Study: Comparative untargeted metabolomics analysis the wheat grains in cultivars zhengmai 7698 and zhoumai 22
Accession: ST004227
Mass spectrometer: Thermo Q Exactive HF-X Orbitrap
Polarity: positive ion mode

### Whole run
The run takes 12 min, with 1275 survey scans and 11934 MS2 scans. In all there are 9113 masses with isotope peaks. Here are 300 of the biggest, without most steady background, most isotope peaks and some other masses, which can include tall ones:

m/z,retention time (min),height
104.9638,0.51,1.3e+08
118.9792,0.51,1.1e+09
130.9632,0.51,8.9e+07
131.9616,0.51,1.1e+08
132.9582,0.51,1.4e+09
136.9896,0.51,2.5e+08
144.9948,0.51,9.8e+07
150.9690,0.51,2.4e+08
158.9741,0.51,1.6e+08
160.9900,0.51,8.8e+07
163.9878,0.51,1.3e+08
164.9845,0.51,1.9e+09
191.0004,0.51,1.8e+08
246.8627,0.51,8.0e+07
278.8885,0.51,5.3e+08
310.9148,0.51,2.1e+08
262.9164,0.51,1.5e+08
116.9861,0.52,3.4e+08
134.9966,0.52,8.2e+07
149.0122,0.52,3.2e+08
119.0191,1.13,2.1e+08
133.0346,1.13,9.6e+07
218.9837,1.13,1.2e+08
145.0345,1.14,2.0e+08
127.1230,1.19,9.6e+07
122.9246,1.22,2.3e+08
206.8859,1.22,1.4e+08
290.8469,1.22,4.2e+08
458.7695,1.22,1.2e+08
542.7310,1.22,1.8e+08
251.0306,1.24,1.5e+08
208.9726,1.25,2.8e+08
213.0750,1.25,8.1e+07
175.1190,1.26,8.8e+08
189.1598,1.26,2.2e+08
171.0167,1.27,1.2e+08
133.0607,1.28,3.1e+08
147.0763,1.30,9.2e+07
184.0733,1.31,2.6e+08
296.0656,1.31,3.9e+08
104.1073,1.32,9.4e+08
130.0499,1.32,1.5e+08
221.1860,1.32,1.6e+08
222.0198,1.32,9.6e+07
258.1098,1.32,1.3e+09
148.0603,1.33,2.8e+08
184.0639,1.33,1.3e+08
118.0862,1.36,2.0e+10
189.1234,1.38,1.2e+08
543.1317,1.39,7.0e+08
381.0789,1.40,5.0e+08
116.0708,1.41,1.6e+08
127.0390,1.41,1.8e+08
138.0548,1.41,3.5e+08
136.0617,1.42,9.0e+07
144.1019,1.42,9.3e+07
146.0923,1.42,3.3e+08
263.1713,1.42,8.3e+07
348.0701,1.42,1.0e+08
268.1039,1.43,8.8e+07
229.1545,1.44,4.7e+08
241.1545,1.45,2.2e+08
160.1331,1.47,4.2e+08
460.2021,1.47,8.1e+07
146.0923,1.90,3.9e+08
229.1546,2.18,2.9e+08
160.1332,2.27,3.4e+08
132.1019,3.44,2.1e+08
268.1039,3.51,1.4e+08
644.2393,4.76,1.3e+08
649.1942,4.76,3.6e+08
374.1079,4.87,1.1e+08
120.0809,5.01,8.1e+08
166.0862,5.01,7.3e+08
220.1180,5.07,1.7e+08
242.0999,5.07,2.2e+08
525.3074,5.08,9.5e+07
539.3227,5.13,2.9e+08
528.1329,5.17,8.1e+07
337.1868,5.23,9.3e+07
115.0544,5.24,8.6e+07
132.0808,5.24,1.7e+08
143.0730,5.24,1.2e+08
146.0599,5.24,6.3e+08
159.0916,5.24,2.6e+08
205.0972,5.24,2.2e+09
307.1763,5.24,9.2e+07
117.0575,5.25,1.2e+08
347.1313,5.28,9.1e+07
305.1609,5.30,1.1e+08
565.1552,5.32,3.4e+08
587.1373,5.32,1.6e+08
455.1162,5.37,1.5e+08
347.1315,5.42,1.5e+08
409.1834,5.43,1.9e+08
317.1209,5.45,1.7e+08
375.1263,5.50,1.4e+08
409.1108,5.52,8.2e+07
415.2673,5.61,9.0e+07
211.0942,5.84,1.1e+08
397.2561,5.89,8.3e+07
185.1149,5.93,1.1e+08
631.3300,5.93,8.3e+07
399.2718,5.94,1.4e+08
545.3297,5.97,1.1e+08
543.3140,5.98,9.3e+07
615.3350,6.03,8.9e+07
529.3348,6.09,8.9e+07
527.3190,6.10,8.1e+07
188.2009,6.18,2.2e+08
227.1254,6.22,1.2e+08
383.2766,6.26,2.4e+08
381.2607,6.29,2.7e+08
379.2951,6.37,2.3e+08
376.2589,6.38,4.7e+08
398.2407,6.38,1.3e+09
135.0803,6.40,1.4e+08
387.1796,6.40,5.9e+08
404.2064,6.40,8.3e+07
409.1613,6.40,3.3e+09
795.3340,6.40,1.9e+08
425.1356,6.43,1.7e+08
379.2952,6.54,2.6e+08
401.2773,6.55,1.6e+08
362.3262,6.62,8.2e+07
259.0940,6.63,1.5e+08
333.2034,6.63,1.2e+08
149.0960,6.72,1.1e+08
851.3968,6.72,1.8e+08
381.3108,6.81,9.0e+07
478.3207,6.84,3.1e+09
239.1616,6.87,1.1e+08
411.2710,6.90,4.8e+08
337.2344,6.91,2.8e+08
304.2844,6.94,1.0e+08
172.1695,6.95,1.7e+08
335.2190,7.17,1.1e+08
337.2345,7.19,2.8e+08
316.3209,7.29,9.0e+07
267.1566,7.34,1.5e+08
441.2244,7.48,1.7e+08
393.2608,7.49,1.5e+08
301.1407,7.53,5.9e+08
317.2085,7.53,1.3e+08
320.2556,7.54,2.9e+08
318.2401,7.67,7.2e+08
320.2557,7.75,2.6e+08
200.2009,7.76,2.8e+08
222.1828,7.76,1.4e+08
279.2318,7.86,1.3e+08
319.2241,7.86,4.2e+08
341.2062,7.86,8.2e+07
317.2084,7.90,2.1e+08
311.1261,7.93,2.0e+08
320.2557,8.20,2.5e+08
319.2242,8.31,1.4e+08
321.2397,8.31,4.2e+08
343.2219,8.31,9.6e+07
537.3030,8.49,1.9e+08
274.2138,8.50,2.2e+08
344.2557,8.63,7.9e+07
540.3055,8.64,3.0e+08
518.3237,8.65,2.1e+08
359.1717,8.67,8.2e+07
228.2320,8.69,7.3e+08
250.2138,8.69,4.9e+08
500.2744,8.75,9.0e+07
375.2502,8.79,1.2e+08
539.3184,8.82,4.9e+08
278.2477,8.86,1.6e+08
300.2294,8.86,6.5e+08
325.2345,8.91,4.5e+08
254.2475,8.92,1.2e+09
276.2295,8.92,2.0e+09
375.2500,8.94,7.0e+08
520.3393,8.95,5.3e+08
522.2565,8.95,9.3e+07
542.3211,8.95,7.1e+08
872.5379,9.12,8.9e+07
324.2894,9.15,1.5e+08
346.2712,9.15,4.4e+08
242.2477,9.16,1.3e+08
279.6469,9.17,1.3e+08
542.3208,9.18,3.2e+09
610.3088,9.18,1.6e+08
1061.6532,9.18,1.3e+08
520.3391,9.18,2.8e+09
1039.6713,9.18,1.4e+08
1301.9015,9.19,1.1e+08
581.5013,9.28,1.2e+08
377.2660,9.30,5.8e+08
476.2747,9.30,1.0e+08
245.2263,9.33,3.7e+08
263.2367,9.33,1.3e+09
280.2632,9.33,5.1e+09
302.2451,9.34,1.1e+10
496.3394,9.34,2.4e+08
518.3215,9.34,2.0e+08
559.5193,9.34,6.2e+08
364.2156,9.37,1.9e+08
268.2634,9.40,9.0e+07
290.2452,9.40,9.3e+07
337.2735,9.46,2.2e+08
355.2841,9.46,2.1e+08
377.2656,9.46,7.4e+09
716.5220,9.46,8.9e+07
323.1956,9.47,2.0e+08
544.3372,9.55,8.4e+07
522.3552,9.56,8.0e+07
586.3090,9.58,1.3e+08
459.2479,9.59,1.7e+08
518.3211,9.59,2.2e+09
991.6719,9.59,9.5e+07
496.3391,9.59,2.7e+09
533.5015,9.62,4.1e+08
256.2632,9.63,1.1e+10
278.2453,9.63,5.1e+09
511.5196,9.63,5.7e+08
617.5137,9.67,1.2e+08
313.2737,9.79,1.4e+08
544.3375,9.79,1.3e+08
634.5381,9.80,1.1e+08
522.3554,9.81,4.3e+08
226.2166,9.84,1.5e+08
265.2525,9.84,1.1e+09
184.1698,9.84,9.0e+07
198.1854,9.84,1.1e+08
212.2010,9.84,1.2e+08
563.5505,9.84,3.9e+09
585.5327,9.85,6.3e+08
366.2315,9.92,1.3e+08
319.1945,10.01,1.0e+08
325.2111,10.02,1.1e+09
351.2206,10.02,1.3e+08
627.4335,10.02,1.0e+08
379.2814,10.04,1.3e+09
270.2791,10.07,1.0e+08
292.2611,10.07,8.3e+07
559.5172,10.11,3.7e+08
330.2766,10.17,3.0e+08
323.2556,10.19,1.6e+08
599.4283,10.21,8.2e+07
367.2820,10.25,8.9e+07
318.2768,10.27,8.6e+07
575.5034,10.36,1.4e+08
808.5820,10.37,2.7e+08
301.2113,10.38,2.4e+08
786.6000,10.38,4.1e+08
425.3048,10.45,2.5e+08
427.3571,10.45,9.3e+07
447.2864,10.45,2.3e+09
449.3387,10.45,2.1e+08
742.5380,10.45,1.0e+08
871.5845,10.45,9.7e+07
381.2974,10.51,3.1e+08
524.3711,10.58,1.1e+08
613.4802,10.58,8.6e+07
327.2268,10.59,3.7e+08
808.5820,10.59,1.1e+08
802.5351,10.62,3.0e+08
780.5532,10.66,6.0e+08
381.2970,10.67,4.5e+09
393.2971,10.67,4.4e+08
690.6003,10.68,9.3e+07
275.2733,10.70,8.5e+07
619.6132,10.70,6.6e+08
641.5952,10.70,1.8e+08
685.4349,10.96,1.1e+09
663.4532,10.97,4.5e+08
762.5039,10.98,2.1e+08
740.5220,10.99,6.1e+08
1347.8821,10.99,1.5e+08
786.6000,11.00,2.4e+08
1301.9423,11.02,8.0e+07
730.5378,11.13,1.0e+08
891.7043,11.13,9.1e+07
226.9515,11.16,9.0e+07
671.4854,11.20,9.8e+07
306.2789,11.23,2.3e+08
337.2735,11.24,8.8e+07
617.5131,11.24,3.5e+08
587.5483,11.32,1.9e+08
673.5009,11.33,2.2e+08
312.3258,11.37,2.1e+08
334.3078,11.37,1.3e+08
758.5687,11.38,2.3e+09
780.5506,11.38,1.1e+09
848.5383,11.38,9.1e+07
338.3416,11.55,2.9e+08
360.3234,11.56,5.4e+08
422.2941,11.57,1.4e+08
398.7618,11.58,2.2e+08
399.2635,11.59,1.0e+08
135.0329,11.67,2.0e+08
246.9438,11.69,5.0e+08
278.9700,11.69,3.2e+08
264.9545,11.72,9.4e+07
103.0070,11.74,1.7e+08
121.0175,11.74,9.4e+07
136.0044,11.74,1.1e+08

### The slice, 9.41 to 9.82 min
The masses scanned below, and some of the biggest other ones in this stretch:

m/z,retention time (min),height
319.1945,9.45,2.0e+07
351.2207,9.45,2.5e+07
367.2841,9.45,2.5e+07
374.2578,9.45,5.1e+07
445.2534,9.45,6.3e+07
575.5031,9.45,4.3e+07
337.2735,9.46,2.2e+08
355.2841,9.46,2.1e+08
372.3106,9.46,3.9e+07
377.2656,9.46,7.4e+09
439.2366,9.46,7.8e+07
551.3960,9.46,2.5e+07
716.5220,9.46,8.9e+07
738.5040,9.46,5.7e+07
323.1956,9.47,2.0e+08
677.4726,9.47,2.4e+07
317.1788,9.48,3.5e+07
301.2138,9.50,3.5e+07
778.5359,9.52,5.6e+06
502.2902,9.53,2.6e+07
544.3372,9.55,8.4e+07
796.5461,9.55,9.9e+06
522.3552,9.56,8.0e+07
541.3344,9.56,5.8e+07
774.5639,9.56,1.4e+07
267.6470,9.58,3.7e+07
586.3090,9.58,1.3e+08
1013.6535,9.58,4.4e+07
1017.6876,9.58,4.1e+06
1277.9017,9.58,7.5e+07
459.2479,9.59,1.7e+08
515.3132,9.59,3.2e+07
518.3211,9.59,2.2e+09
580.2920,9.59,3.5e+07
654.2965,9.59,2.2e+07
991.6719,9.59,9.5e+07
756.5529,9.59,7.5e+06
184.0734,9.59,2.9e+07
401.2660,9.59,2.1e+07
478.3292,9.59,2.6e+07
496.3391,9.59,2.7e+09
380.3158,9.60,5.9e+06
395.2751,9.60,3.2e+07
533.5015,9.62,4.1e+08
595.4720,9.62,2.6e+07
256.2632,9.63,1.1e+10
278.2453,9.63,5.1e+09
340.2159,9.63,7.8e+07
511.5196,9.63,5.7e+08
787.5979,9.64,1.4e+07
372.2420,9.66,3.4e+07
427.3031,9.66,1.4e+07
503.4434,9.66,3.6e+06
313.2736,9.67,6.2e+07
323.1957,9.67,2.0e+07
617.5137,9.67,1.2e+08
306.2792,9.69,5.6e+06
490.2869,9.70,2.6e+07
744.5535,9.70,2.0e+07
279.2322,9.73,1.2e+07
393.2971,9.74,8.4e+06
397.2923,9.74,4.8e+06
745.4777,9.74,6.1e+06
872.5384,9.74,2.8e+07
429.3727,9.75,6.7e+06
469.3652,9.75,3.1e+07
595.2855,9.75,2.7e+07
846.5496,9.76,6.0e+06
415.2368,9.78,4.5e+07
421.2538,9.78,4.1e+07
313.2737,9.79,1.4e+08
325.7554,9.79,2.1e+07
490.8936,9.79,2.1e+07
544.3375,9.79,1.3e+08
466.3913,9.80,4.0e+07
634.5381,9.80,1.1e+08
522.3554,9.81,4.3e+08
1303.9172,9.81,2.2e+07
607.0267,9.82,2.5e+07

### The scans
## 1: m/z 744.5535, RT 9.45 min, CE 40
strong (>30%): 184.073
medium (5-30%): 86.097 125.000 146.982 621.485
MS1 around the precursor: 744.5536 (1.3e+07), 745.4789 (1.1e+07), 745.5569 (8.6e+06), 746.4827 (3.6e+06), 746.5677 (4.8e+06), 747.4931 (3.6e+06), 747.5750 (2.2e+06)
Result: Ion C41H79NO8P+, likely [M+H]+ of C41H78NO8P; structure open. Class: Glycerophospholipids.
Peak formulas, by exact mass: 86.097: C5H12N+; 125.000: C2H6O4P+; 184.073: C5H15NO4P+; 621.485: C34H70O7P+ loss of C7H9NO

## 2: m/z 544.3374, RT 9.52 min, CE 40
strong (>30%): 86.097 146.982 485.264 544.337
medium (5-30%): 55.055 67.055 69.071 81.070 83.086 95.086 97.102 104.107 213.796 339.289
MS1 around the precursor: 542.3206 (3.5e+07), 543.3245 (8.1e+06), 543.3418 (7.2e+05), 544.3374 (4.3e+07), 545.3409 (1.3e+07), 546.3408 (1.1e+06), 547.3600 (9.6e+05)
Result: The ion is C26H52NNaO7P+. Class: Glycerophospholipids.
Peak formulas, by exact mass: 55.055: C4H7+; 67.055: C5H7+; 69.071: C5H9+; 81.070: C6H9+; 83.086: C6H11+; 86.097: C5H12N+; 95.086: C7H11+; 97.102: C7H13+; 104.107: C5H14NO+; 146.982: C2H5NaO4P+; 339.289: C21H39O3+; 485.264: C23H43NaO7P+ loss of C3H9N; 544.337: C26H52NNaO7P+ (precursor)

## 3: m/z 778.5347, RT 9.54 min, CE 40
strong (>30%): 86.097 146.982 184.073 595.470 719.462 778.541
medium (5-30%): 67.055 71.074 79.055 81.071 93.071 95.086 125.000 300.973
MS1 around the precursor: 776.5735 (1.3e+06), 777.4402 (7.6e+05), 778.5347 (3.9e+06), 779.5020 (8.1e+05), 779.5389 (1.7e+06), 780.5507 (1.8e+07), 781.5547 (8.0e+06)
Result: The ion is C42H78NNaO8P+. Class: Glycerophospholipids.
Peak formulas, by exact mass: 67.055: C5H7+; 79.055: C6H7+; 81.071: C6H9+; 86.097: C5H12N+; 93.071: C7H9+; 95.086: C7H11+; 146.982: C2H5NaO4P+; 719.462: C39H69NaO8P+ loss of C3H9N; 778.541: C42H78NNaO8P+ (precursor)

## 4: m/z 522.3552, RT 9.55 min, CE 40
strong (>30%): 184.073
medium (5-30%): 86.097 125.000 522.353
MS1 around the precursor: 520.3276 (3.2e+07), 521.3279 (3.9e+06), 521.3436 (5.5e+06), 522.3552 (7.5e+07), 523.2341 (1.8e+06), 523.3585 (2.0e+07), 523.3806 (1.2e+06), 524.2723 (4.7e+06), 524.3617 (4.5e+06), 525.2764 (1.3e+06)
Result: [M+H]+ of LPC 18:1, C26H52NO7P (rule-based lipid annotation).
Peak formulas, by exact mass: 86.097: C5H12N+; 125.000: C2H6O4P+; 184.073: C5H15NO4P+; 522.353: C26H53NO7P+ (precursor)

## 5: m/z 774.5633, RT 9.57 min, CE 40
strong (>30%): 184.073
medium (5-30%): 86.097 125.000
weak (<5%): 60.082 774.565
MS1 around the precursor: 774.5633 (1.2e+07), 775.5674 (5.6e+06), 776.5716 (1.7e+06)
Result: The ion is C42H81NO9P+. Class: Glycerophospholipids.
Peak formulas, by exact mass: 60.082: C3H10N+; 86.097: C5H12N+; 125.000: C2H6O4P+; 184.073: C5H15NO4P+; 774.565: C42H81NO9P+ (precursor)

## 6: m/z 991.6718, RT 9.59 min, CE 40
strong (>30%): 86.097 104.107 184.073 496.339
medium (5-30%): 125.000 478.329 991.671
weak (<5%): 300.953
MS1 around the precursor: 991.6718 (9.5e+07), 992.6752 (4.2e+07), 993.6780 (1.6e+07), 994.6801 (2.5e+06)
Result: The ion is C48H101N2O14P2+. Class: Glycerophospholipids.
Peak formulas, by exact mass: 86.097: C5H12N+; 104.107: C5H14NO+; 125.000: C2H6O4P+; 184.073: C5H15NO4P+; 300.953: C6H7O10P2+; 478.329: C24H49NO6P+; 991.671: C48H101N2O14P2+ (precursor)

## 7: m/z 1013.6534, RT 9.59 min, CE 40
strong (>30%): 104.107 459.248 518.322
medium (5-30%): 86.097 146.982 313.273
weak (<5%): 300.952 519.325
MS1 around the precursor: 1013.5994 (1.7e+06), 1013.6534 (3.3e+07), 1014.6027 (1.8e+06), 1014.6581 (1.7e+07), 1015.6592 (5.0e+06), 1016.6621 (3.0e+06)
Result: The ion is C48H100N2NaO14P2+. Class: Glycerophospholipids.
Peak formulas, by exact mass: 86.097: C5H12N+; 104.107: C5H14NO+; 146.982: C2H5NaO4P+; 313.273: C19H37O3+; 518.322: C24H50NNaO7P+

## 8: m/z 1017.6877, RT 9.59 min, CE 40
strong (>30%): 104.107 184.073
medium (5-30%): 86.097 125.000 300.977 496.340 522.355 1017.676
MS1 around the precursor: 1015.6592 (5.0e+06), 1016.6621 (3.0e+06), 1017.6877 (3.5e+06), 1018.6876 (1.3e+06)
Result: Fragments with one fitting formula: 104.107 C5H14NO+, 86.097 C5H12N+.

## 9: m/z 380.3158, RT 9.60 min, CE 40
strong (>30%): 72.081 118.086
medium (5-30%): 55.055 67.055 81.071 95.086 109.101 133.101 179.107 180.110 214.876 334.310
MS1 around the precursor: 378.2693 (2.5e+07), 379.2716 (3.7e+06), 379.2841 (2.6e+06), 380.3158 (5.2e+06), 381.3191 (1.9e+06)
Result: Ion C23H42NO3+, likely [M+H]+ of C23H41NO3; structure open. Class: Carboxylic acids and derivatives.
Peak formulas, by exact mass: 55.055: C4H7+; 67.055: C5H7+; 72.081: C4H10N+; 81.071: C6H9+; 95.086: C7H11+; 109.101: C8H13+; 118.086: C5H12NO2+; 133.101: C10H13+; 179.107: C11H15O2+

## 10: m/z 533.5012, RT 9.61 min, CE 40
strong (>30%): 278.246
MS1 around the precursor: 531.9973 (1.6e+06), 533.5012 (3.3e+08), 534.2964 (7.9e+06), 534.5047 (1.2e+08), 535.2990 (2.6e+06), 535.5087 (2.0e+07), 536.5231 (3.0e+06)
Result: The ion is C32H66N2NaO2+. This ion alone may not settle the call.
Peak formulas, by exact mass: 278.246: C16H33NNaO+

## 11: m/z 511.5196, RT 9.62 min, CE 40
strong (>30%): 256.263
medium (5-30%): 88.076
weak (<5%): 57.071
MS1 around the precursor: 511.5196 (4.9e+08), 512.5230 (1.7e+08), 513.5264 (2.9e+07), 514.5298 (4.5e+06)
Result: The ion is C32H67N2O2+. Class: Fatty Acyls.
Peak formulas, by exact mass: 57.071: C4H9+; 88.076: C4H10NO+; 256.263: C16H34NO+

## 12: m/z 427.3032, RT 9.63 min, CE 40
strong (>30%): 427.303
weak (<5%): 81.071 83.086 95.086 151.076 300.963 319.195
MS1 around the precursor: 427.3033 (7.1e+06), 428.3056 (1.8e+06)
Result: Fragments with one fitting formula: 95.086 C7H11+, 81.071 C6H9+.

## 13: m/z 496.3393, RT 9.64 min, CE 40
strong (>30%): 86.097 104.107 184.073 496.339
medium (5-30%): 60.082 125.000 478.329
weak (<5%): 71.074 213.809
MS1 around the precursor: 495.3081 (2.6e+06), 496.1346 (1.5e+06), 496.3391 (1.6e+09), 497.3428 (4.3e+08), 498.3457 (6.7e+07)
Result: Lipid: LPC 16:0 (C24H50NO7P, [M+H]+).
Peak formulas, by exact mass: 60.082: C3H10N+; 86.097: C5H12N+; 104.107: C5H14NO+; 125.000: C2H6O4P+; 184.073: C5H15NO4P+; 478.329: C24H49NO6P+ loss of H2O; 496.339: C24H51NO7P+ (precursor)

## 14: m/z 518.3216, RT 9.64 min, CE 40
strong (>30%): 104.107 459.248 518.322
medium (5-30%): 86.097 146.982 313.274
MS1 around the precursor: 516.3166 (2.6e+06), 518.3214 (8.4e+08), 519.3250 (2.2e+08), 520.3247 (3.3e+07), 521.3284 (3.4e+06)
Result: Elutes with scan 13, and together they fit one molecule, C24H50NO7P, as [M+H]+ there and [M+Na]+ here. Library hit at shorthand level: LPC 16:0 | C24H50NO7P | [M+Na]+. Class: lysophosphatidylcholine.
Peak formulas, by exact mass: 86.097: C5H12N+; 104.107: C5H14NO+; 146.982: C2H5NaO4P+; 313.274: C19H37O3+; 459.248: C21H41NaO7P+ loss of C3H9N; 518.322: C24H50NNaO7P+ (precursor)

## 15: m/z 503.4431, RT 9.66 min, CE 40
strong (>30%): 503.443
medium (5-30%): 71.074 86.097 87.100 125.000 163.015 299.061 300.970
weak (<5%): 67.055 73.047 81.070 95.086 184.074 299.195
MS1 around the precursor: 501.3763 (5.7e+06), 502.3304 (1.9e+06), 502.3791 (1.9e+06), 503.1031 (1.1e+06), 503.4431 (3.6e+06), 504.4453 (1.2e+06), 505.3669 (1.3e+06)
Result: Fragments with one fitting formula: 95.086 C7H11+, 86.097 C5H12N+, 81.070 C6H9+, 67.055 C5H7+.

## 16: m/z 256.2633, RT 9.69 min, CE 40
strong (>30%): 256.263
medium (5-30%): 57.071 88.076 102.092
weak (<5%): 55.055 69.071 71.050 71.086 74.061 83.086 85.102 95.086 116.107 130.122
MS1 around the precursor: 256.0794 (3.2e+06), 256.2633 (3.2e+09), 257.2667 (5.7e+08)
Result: Palmitamide, C16H33NO, [M+H]+, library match (level 2). SMILES CCCCCCCCCCCCCCCC(N)=O Branching and double-bond position are not determined by this spectrum. Compound class: Lipids and lipid-like molecules > Fatty Acyls.
Peak formulas, by exact mass: 55.055: C4H7+; 57.071: C4H9+ loss of C12H25NO; 69.071: C5H9+ loss of C11H25NO; 71.050: C4H7O+ loss of C12H27N; 71.086: C5H11+ loss of C11H23NO; 74.061: C3H8NO+ loss of C13H26; 83.086: C6H11+ loss of C10H23NO; 85.102: C6H13+ loss of C10H21NO; 88.076: C4H10NO+ loss of C12H24; 95.086: C7H11+; 102.092: C5H12NO+ loss of C11H22; 116.107: C6H14NO+ loss of C10H20; 130.122: C7H16NO+ loss of C9H18; 256.263: C16H34NO+ (precursor)

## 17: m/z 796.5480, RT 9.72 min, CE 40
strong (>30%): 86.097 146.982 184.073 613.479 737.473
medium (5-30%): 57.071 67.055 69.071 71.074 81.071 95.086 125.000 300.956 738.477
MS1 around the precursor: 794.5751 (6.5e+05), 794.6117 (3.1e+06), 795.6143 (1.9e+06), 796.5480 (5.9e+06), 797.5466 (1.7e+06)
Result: Probably PC 34:2;O, C42H80NO9P, as [M+Na]+.
Peak formulas, by exact mass: 57.071: C4H9+; 67.055: C5H7+; 69.071: C5H9+; 81.071: C6H9+; 86.097: C5H12N+; 95.086: C7H11+; 146.982: C2H5NaO4P+; 613.479: C39H66O3P+; 737.473: C39H71NaO9P+ loss of C3H9N

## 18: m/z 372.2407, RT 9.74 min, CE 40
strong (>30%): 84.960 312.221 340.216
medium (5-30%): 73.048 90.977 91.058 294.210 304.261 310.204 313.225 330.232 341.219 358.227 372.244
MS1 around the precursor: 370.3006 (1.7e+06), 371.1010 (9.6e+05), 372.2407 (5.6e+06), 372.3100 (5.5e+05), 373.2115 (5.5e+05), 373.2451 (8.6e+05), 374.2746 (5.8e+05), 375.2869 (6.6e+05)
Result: Losses from the precursor: CH4O to 340.216, C2H2O to 330.232, C2H4O2 to 312.221.

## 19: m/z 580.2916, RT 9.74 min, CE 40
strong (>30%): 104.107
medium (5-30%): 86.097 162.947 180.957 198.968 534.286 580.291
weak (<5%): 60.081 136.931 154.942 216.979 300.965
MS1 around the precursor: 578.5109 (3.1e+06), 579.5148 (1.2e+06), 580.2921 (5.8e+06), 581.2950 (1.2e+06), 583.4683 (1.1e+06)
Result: Fragments with one fitting formula: 104.107 C5H14NO+, 86.097 C5H12N+.

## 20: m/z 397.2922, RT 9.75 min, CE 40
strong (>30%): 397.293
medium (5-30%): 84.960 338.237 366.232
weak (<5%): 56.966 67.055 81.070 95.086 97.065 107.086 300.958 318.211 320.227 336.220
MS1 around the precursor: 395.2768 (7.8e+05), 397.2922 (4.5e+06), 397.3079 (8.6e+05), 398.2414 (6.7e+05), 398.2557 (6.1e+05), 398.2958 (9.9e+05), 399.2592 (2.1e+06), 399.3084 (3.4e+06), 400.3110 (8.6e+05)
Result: Fragments with one fitting formula: 97.065 C6H9O+, 95.086 C7H11+, 81.070 C6H9+.

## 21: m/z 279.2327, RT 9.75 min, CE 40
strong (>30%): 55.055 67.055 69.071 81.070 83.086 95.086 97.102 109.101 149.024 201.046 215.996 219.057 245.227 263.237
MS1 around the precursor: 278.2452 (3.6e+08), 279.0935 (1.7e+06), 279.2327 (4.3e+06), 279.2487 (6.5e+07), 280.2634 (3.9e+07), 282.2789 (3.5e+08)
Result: The ion is C18H31O2+.
Peak formulas, by exact mass: 55.055: C4H7+; 67.055: C5H7+; 69.071: C5H9+; 81.070: C6H9+ loss of C12H22O2; 83.086: C6H11+ loss of C12H20O2; 95.086: C7H11+ loss of C11H20O2; 97.102: C7H13+ loss of C11H18O2; 109.101: C8H13+ loss of C10H18O2

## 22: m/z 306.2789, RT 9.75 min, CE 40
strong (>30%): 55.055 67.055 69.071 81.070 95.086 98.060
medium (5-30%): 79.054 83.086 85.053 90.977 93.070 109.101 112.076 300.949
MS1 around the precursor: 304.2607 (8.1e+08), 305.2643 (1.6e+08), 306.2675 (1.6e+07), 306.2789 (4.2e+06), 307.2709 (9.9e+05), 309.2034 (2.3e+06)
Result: Tentative formulas, best first: C20H36NO+, score 0.93. Top candidate: [M+H]+ of C20H35NO. If C20H36NO+: peaks explained: 112.076 C6H10NO+, 109.101 C8H13+, 98.060 C5H8NO+, 95.086 C7H11+, 93.070 C7H9+, 83.086 C6H11+, 81.070 C6H9+, 79.054 C6H7+, 69.071 C5H9+, 67.055 C5H7+, 55.055 C4H7+. The spectrum may be mixed.

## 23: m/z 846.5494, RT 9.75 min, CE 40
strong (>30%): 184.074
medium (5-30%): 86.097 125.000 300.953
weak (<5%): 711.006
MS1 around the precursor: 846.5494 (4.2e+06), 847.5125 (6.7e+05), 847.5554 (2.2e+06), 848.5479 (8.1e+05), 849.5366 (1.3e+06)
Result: Tentatively the lipid PC 36:4;O4 (C44H80NO12P, [M+H]+).
Peak formulas, by exact mass: 86.097: C5H12N+; 125.000: C2H6O4P+; 184.074: C5H15NO4P+

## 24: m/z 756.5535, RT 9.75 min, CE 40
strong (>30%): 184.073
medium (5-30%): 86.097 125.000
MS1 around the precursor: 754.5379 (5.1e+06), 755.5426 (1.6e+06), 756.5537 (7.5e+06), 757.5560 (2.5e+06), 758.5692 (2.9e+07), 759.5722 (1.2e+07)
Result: PC 34:3, C42H78NO8P, [M+H]+; phosphatidylcholine by its class-specific fragments. Sum composition; the individual chains are not resolved.
Peak formulas, by exact mass: 86.097: C5H12N+; 125.000: C2H6O4P+; 184.073: C5H15NO4P+

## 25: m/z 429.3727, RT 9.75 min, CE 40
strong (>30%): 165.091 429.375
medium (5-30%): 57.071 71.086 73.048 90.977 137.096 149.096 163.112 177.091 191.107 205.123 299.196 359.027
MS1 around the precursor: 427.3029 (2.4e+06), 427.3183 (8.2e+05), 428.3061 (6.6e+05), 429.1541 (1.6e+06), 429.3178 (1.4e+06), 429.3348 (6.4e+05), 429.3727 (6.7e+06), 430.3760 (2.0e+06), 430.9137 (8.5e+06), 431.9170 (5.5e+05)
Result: The ion is C29H49O2+. Class: Prenol lipids.
Peak formulas, by exact mass: 57.071: C4H9+; 71.086: C5H11+; 137.096: C9H13O+; 149.096: C10H13O+; 163.112: C11H15O+; 165.091: C10H13O2+; 177.091: C11H13O2+; 191.107: C12H15O2+; 205.123: C13H17O2+; 429.375: C29H49O2+ (precursor)

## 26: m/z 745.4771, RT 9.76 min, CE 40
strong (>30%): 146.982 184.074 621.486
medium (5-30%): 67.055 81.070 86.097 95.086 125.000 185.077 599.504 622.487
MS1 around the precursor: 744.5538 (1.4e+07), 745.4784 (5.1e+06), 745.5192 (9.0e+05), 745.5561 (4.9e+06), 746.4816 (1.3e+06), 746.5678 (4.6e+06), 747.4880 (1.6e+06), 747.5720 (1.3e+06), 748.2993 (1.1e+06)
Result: Fragments with one fitting formula: 95.086 C7H11+, 86.097 C5H12N+, 81.070 C6H9+, 67.055 C5H7+. The spectrum may be mixed.

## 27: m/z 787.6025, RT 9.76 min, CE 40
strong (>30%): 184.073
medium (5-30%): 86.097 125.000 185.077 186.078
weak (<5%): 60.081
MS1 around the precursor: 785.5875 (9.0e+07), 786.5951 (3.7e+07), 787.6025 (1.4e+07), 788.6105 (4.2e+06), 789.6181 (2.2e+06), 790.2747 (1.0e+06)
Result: The ion is C44H85NO8P+. Class: Glycerophospholipids. The selected precursor is its M+1 isotope peak.

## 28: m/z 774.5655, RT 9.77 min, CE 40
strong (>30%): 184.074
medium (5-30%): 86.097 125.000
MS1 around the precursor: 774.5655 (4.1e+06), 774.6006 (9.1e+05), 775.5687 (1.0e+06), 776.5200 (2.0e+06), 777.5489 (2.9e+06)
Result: Appears at about the same time as scan 17, and together they fit one molecule, C42H80NO9P, as [M+Na]+ there and [M+H]+ here. That would make the ion C42H81NO9P+.
Peak formulas, by exact mass: 86.097: C5H12N+; 125.000: C2H6O4P+; 184.074: C5H15NO4P+

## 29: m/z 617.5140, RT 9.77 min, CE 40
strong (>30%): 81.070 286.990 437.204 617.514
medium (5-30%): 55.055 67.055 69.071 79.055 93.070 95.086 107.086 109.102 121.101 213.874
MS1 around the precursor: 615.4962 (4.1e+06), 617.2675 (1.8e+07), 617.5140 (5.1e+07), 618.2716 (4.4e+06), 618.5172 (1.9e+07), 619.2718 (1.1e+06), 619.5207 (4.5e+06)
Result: Ion formula probably C39H69O5+.
Peak formulas, by exact mass: 55.055: C4H7+; 67.055: C5H7+; 69.071: C5H9+; 79.055: C6H7+; 81.070: C6H9+; 93.070: C7H9+; 95.086: C7H11+; 107.086: C8H11+; 109.102: C8H13+; 121.101: C9H13+; 617.514: C39H69O5+ (precursor)

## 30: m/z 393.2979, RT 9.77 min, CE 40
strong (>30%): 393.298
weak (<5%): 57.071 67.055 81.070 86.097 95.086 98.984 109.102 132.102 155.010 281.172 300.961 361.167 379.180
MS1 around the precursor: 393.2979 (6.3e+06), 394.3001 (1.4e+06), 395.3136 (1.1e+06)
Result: Fragments with one fitting formula: 132.102 C6H14NO2+, 109.102 C8H13+, 95.086 C7H11+, 86.097 C5H12N+, 81.070 C6H9+, 67.055 C5H7+.

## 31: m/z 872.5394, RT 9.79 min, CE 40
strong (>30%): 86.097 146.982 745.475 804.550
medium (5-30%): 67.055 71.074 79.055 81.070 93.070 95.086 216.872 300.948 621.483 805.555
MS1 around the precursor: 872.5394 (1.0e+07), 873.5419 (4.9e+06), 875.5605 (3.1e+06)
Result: Fragments with one fitting formula: 95.086 C7H11+, 93.070 C7H9+, 86.097 C5H12N+, 81.070 C6H9+, 79.055 C6H7+, 67.055 C5H7+.

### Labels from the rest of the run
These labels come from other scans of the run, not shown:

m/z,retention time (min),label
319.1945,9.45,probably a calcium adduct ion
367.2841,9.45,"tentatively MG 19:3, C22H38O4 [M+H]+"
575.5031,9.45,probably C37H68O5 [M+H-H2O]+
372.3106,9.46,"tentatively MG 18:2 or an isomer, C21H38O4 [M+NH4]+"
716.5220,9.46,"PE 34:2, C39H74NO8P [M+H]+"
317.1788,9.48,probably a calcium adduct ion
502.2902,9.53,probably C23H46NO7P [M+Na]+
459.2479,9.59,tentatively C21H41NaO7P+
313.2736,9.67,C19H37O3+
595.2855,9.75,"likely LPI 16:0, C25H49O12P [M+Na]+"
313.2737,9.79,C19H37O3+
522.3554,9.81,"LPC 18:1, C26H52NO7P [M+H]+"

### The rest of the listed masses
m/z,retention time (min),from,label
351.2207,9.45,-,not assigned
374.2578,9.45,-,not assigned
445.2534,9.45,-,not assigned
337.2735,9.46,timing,probably [M+H-H2O]+ of the molecule that gives 372.3106 (tentatively MG 18:2 or an isomer)
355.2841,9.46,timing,probably [M+H]+ of the molecule that gives 372.3106 (tentatively MG 18:2 or an isomer)
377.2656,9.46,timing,probably [M+Na]+ of the molecule that gives 372.3106 (tentatively MG 18:2 or an isomer)
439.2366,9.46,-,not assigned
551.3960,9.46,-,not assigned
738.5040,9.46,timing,probably [M+Na]+ of the molecule that gives 716.5220 (PE 34:2)
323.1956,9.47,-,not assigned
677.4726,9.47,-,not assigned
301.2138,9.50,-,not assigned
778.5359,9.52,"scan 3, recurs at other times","C42H78NNaO8P+ (perhaps background, or a peak's tail)"
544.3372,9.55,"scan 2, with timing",probably [M+Na]+ of the molecule that gives 522.3552 (LPC 18:1)
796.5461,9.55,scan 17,"likely PC 34:2;O, C42H80NO9P [M+Na]+"
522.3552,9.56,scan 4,"LPC 18:1, C26H52NO7P [M+H]+"
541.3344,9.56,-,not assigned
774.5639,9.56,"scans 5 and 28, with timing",probably [M+H]+ of the molecule that gives 796.5461 (likely PC 34:2;O)
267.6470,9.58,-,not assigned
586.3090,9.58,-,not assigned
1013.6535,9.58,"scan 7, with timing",probably [2M+Na]+ of the molecule that gives 496.3391 (LPC 16:0)
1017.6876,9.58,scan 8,not assigned
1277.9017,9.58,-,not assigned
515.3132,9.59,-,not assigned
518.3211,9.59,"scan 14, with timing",probably [M+Na]+ of the molecule that gives 496.3391 (LPC 16:0)
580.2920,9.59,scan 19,not assigned
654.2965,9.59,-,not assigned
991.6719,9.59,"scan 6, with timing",probably [2M+H]+ of the molecule that gives 496.3391 (LPC 16:0)
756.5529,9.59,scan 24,"PC 34:3, C42H78NO8P [M+H]+"
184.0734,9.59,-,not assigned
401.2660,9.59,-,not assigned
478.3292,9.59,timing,probably [M+H-H2O]+ of the molecule that gives 496.3391 (LPC 16:0)
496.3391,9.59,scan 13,"LPC 16:0, C24H50NO7P [M+H]+"
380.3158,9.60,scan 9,probably C23H41NO3 [M+H]+
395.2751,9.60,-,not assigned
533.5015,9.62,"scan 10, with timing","probably [2M+Na]+ of the molecule that gives 256.2632 (putatively Palmitamide or an isomer), usually a lab contaminant"
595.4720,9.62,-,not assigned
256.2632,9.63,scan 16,"putatively Palmitamide or an isomer, C16H33NO [M+H]+, usually a lab contaminant"
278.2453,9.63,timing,"probably [M+Na]+ of the molecule that gives 256.2632 (putatively Palmitamide or an isomer), usually a lab contaminant"
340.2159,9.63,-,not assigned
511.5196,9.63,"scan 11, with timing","probably [2M+H]+ of the molecule that gives 256.2632 (putatively Palmitamide or an isomer), usually a lab contaminant"
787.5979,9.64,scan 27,perhaps an isotope peak of C44H85NO8P+
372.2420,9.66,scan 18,not assigned
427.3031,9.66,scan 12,not assigned
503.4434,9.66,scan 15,not assigned
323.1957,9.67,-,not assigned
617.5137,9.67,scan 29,tentatively C39H69O5+
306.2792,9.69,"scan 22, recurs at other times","not assigned (perhaps background, or a peak's tail)"
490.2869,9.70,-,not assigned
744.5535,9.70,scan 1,probably C41H78NO8P [M+H]+
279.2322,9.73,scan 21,C18H31O2+
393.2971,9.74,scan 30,not assigned
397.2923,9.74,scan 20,not assigned
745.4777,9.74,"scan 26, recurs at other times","not assigned (perhaps background, or a peak's tail)"
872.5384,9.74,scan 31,not assigned
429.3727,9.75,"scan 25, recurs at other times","C29H49O2+ (perhaps background, or a peak's tail)"
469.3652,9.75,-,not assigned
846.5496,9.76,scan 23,"tentatively PC 36:4;O4, C44H80NO12P [M+H]+"
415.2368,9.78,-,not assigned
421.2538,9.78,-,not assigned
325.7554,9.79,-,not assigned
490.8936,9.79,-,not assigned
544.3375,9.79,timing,probably [M+Na]+ of the molecule that gives 522.3554 (LPC 18:1)
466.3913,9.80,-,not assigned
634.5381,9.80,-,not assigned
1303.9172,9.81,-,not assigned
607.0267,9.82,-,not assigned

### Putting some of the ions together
- At 9.46 min, 2 masses probably come from one molecule, PE 34:2 (C39H74NO8P): 716.5220 [M+H]+ and 738.5040 [M+Na]+.
- At 9.46 min, 4 masses probably come from one molecule, tentatively MG 18:2 or an isomer (C21H38O4): 372.3106 [M+NH4]+, 355.2841 [M+H]+, 377.2656 [M+Na]+ and 337.2735 [M+H-H2O]+.
- At 9.55 min, 2 masses probably come from one molecule, likely PC 34:2;O (C42H80NO9P): 796.5461 [M+Na]+ and 774.5639 [M+H]+.
- At 9.56 min, 2 masses probably come from one molecule, LPC 18:1 (C26H52NO7P): 522.3552 [M+H]+ and 544.3372 [M+Na]+.
- At 9.59 min, 5 masses probably come from one molecule, LPC 16:0 (C24H50NO7P): 496.3391 [M+H]+, 518.3211 [M+Na]+, 478.3292 [M+H-H2O]+, 991.6719 [2M+H]+ and 1013.6535 [2M+Na]+.
- At 9.63 min, 4 masses probably come from one molecule, putatively Palmitamide or an isomer (C16H33NO), usually a lab contaminant: 256.2632 [M+H]+, 278.2453 [M+Na]+, 511.5196 [2M+H]+ and 533.5015 [2M+Na]+.
- At 9.81 min, 2 masses probably come from one molecule, LPC 18:1 (C26H52NO7P): 522.3554 [M+H]+ and 544.3375 [M+Na]+.